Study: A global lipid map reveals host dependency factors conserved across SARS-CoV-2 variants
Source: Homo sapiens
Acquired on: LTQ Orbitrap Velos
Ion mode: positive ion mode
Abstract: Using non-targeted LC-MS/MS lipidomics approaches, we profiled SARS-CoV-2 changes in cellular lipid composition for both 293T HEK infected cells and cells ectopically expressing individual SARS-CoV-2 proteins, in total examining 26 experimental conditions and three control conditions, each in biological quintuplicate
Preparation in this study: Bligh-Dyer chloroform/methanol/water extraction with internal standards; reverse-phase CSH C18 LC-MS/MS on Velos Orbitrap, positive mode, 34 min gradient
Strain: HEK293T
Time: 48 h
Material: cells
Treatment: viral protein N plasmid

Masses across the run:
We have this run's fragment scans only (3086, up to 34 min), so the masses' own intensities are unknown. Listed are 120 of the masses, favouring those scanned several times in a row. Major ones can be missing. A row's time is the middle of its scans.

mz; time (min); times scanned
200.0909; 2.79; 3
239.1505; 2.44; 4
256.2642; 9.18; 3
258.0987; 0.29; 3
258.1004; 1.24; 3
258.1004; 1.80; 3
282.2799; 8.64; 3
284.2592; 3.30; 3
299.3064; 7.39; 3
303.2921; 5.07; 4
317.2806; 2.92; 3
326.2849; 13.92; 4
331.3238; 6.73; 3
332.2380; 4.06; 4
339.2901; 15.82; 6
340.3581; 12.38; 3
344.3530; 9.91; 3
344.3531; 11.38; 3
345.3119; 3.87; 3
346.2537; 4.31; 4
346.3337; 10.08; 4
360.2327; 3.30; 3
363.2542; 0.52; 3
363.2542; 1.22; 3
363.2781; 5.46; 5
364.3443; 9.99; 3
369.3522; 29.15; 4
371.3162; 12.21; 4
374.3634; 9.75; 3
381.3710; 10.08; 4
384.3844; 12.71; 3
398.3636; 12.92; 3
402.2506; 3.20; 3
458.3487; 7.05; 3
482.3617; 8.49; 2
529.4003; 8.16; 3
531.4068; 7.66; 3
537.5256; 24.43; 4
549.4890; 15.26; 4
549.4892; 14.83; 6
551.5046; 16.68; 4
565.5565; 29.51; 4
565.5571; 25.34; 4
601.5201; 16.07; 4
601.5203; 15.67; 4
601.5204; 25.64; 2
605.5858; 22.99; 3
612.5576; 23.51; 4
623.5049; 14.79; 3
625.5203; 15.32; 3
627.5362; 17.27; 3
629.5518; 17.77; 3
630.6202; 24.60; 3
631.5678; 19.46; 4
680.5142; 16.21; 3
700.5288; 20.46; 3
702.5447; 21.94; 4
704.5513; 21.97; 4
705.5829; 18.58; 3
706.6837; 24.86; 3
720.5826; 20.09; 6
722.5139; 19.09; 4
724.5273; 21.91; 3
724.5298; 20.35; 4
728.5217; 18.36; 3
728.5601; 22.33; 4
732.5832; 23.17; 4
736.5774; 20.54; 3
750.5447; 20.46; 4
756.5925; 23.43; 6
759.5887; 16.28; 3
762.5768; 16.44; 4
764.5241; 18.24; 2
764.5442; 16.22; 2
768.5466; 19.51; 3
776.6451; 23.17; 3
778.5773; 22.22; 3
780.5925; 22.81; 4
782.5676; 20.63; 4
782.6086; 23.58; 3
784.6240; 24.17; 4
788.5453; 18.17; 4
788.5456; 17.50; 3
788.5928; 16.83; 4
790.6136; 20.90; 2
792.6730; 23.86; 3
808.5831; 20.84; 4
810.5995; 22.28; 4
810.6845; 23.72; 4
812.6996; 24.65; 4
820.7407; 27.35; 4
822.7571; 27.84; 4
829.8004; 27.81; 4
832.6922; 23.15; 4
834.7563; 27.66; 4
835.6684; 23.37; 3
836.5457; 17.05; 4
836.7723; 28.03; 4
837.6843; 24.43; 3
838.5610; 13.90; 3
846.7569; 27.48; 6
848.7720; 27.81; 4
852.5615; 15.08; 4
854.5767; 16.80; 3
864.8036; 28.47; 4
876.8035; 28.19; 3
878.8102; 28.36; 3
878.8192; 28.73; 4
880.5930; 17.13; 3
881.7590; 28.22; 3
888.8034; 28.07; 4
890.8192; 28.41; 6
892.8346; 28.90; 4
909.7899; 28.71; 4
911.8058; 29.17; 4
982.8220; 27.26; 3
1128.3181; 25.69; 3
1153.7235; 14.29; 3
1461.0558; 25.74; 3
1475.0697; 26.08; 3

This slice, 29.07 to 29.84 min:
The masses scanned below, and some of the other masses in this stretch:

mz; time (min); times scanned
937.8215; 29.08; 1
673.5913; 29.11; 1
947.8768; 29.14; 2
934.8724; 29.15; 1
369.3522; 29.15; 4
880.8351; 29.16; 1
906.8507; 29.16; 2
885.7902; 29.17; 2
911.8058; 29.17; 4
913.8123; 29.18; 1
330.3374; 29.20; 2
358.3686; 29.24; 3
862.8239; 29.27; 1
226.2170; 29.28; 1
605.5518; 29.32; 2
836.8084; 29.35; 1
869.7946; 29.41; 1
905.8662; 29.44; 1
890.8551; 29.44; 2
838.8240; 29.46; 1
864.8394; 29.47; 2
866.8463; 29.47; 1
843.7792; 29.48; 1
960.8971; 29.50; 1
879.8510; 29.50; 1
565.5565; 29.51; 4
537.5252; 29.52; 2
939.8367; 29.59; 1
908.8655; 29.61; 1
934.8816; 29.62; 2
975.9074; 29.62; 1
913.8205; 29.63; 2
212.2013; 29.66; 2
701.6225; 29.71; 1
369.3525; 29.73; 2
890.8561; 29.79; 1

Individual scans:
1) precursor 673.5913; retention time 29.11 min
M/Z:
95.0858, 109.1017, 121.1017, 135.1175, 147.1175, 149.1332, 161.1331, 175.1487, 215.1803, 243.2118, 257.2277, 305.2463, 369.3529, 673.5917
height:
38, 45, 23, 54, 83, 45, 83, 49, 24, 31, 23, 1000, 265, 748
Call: Likely formula C45H78O2 ([M+Na]+, ion C45H78NaO2+). Class: Steroids and steroid derivatives.
Peaks: 109.1017 C8H13+ | 135.1175 C10H15+ | 147.1175 C11H15+ | 149.1332 C11H17+ | 161.1331 C12H17+ | 175.1487 C13H19+ | 305.2463 C18H34NaO2+ | 369.3529 C27H45+ | 673.5917 C45H78NaO2+ precursor

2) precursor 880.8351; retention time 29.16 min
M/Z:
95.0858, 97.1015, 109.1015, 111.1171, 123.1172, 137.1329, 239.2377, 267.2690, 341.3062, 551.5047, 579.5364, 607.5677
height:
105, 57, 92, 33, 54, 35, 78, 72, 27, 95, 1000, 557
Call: Lipid: TG 52:0 (C55H106O6, [M+NH4]+).
Peaks: 95.0858 C7H11+ | 97.1015 C7H13+ | 109.1015 C8H13+ | 123.1172 C9H15+ | 239.2377 C16H31O+ | 267.2690 C18H35O+ | 551.5047 C35H67O4+ | 579.5364 C37H71O4+ | 607.5677 C39H75O4+

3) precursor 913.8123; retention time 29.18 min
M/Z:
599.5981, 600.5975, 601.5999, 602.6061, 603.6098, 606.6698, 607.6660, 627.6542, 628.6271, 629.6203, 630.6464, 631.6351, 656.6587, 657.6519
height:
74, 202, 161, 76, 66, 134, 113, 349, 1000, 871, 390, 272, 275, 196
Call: Tentative composition C57H108NaO6+. What was isolated is the M+2 isotope of that ion.

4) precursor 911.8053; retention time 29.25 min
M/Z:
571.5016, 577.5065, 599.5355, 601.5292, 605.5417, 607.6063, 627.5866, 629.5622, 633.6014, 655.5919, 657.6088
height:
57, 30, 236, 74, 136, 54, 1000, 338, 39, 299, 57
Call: Composition C57H108NaO6+; not identified further. A better scan would help confirm this.

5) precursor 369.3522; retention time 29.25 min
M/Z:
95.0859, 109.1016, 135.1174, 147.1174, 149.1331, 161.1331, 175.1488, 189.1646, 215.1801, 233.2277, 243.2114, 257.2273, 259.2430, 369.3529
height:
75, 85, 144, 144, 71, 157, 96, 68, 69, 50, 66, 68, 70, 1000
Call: Composition C27H45+; not identified further. Class: Steroids and steroid derivatives.
Peaks: 95.0859 C7H11+ | 109.1016 C8H13+ | 135.1174 C10H15+ | 147.1174 C11H15+ | 149.1331 C11H17+ | 161.1331 C12H17+ | 175.1488 C13H19+ | 189.1646 C14H21+ | 215.1801 C16H23+ | 233.2277 C17H29+ | 243.2114 C18H27+ | 257.2273 C19H29+ | 259.2430 C19H31+ | 369.3529 C27H45+ precursor

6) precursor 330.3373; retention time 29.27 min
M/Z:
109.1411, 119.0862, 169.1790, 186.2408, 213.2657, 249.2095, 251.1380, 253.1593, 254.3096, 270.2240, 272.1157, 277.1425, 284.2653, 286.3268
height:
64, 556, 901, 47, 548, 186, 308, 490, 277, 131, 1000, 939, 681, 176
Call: Tentative composition C20H44NO2+. Much of the strong signal is not assigned to this ion.

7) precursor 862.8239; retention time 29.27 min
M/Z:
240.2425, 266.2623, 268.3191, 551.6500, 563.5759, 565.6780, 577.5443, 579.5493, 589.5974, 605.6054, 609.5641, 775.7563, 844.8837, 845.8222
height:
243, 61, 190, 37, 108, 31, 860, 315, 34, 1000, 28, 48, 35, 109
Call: Tentative composition C55H108NO5+. A better scan would help confirm this.

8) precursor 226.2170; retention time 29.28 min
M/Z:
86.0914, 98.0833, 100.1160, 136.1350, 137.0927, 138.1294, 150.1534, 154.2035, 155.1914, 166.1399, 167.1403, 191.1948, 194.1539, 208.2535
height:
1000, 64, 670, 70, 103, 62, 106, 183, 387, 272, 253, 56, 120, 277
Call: Tentative composition C14H28NO+. A better scan would help confirm this. Much of the strong signal is not assigned to this ion.

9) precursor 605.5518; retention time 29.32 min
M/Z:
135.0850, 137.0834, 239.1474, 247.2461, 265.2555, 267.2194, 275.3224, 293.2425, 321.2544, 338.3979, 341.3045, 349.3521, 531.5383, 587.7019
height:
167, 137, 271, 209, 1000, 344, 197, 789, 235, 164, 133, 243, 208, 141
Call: Composition C39H73O4+; not identified further. A better scan would help confirm this. Much of the strong signal is not assigned to this ion.

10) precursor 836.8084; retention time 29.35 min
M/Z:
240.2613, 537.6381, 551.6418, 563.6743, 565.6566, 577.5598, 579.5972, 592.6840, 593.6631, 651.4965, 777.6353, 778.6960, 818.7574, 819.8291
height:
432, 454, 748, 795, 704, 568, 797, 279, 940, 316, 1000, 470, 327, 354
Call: Tentative composition C53H106NO5+.

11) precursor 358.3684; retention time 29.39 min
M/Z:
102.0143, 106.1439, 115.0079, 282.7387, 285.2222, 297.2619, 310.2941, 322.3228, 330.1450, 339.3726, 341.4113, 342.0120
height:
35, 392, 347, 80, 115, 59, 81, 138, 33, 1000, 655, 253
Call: Tentative composition C22H48NO2+.

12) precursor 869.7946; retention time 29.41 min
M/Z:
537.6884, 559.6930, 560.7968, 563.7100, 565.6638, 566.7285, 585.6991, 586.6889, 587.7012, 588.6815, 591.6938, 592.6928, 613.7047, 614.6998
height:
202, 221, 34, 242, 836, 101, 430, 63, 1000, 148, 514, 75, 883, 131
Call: Tentative composition C55H106NaO5+. Another ion of the same compound would help confirm this.

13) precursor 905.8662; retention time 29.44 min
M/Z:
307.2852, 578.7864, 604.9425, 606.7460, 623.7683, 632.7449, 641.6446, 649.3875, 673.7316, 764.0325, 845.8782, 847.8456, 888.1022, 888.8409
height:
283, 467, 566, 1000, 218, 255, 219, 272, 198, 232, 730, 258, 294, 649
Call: Tentative composition C57H113N2O5+.

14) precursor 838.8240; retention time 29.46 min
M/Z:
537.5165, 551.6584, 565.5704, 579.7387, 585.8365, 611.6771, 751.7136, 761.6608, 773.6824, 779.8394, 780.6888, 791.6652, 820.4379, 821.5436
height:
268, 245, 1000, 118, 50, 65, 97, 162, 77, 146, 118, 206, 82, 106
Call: Tentative composition C53H108NO5+. A better scan would help confirm this. Much of the strong signal is not assigned to this ion.

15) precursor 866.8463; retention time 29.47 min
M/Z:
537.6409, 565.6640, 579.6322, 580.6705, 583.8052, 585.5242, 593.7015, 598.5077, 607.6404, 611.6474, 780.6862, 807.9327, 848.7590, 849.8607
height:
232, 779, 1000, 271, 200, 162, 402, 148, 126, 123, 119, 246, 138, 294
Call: Tentative composition C55H110NO5+. What was isolated is the M+2 isotope of that ion.

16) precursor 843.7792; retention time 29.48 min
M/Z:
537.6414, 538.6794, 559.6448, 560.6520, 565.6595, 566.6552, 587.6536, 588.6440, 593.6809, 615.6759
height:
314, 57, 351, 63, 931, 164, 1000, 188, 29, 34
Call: Tentative composition C53H104NaO5+. Another ion of the same compound would help confirm this.

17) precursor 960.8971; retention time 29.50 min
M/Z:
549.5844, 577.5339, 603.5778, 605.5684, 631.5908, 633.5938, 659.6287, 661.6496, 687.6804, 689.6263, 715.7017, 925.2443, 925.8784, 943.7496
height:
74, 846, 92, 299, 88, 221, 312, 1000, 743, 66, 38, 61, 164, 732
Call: Likely formula C61H114O6 ([M+NH4]+, ion C61H118NO6+).

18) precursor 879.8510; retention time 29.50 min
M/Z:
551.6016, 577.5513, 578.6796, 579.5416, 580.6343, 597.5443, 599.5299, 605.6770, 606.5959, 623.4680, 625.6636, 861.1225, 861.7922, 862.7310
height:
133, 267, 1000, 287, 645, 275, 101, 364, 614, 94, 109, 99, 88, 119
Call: Tentative composition C55H111N2O5+. Another ion of the same compound would help confirm this.

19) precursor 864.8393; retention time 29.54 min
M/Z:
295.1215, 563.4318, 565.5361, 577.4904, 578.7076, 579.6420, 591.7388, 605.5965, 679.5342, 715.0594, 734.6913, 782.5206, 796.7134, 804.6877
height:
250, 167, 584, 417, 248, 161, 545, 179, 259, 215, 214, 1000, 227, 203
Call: Tentative composition C55H110NO5+. A better scan would help confirm this.

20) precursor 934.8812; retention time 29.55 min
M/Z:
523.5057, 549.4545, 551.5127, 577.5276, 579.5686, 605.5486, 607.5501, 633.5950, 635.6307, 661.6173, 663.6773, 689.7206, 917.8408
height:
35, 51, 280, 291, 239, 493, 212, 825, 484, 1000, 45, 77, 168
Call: Composition C59H116NO6+; not identified further.

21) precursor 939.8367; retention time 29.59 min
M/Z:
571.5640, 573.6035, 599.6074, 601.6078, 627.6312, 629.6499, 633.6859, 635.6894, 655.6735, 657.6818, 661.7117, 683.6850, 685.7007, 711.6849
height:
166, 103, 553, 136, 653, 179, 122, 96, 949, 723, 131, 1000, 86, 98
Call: Tentative composition C61H111O6+. A better scan would help confirm this.

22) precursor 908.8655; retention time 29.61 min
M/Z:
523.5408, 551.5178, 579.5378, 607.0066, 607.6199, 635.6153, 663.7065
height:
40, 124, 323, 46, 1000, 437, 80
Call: Tentative composition C57H114NO6+. A better scan would help confirm this.

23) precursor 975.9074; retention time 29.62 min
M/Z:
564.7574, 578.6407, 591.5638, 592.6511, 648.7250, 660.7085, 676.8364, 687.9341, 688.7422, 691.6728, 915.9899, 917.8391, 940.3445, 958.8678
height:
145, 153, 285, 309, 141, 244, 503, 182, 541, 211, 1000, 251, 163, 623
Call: Tentative composition C61H119N2O6+. Another ion of the same compound would help confirm this.

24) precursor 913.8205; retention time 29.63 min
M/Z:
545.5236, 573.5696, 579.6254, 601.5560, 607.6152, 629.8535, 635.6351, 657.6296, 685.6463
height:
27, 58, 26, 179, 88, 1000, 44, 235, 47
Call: Composition C57H110NaO6+; not identified further. A better scan would help confirm this. Much of the strong signal is not assigned to this ion.

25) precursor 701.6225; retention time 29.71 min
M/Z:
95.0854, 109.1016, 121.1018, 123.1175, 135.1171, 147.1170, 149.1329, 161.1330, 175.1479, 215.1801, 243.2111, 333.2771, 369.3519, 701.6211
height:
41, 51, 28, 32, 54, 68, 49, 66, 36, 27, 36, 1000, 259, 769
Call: A weak lead: CE 20:1, C47H82O2, [M+Na]+.
Peaks: 95.0854 C7H11+ | 109.1016 C8H13+ | 135.1171 C10H15+ | 147.1170 C11H15+ | 149.1329 C11H17+ | 161.1330 C12H17+ | 333.2771 C20H38NaO2+ | 369.3519 C27H45+ | 701.6211 C47H82NaO2+ precursor

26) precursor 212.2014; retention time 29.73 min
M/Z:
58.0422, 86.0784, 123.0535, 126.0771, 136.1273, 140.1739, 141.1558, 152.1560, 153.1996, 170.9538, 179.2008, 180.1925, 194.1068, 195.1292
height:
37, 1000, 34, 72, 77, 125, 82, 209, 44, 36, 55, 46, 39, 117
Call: Tentative composition C13H26NO+. Much of the strong signal is not assigned to this ion.

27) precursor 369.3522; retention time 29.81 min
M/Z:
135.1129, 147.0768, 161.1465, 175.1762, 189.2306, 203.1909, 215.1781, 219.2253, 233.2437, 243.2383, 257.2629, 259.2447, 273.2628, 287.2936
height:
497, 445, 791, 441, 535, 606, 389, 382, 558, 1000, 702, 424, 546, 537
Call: Composition C27H45+; not identified further. A better scan would help confirm this. Much of the strong signal is not assigned to this ion.

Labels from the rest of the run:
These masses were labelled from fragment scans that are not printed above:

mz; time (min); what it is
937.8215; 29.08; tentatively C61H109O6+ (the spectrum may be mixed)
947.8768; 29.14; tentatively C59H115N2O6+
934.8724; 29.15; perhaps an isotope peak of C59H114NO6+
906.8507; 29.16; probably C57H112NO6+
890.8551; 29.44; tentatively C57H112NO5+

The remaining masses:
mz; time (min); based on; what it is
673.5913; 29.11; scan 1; probably C45H78O2 [M+Na]+
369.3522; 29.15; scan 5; C27H45+
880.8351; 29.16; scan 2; TG 52:0, C55H106O6 [M+NH4]+
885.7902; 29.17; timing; probably [M+Na]+ of the molecule that gives 880.8351 (TG 52:0)
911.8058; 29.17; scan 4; probably C57H108NaO6+
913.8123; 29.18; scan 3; perhaps an isotope peak of C57H108NaO6+
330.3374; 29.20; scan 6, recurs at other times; tentatively C20H44NO2+ (the spectrum may be mixed) (perhaps background, or a peak's tail)
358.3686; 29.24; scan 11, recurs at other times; tentatively C22H48NO2+ (perhaps background, or a peak's tail)
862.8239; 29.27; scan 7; tentatively C55H108NO5+
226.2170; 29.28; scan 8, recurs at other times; tentatively C14H28NO+ (the spectrum may be mixed) (perhaps background, or a peak's tail)
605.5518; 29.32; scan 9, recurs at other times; probably C39H73O4+ (the spectrum may be mixed) (perhaps background, or a peak's tail)
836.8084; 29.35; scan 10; tentatively C53H106NO5+
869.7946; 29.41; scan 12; tentatively C55H106NaO5+
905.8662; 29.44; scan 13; tentatively C57H113N2O5+
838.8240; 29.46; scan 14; tentatively C53H108NO5+ (the spectrum may be mixed)
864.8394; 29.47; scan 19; tentatively C55H110NO5+
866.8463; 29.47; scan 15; perhaps an isotope peak of C55H110NO5+
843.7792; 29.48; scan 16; tentatively C53H104NaO5+
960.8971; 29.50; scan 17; probably C61H114O6 [M+NH4]+
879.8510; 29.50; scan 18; tentatively C55H111N2O5+
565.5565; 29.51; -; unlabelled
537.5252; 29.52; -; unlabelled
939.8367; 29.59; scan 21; tentatively C61H111O6+
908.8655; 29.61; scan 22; tentatively C57H114NO6+
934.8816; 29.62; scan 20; probably C59H116NO6+
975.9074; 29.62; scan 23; tentatively C61H119N2O6+
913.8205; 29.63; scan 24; probably C57H110NaO6+ (the spectrum may be mixed)
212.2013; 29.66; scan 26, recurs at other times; tentatively C13H26NO+ (the spectrum may be mixed) (perhaps background, or a peak's tail)
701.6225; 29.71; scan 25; tentatively CE 20:1, C47H82O2 [M+Na]+
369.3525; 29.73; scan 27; probably C27H45+ (the spectrum may be mixed)
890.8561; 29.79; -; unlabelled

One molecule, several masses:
- At 29.16 min, 2 masses probably come from one molecule, TG 52:0 (C55H106O6): 880.8351 [M+NH4]+ and 885.7902 [M+Na]+.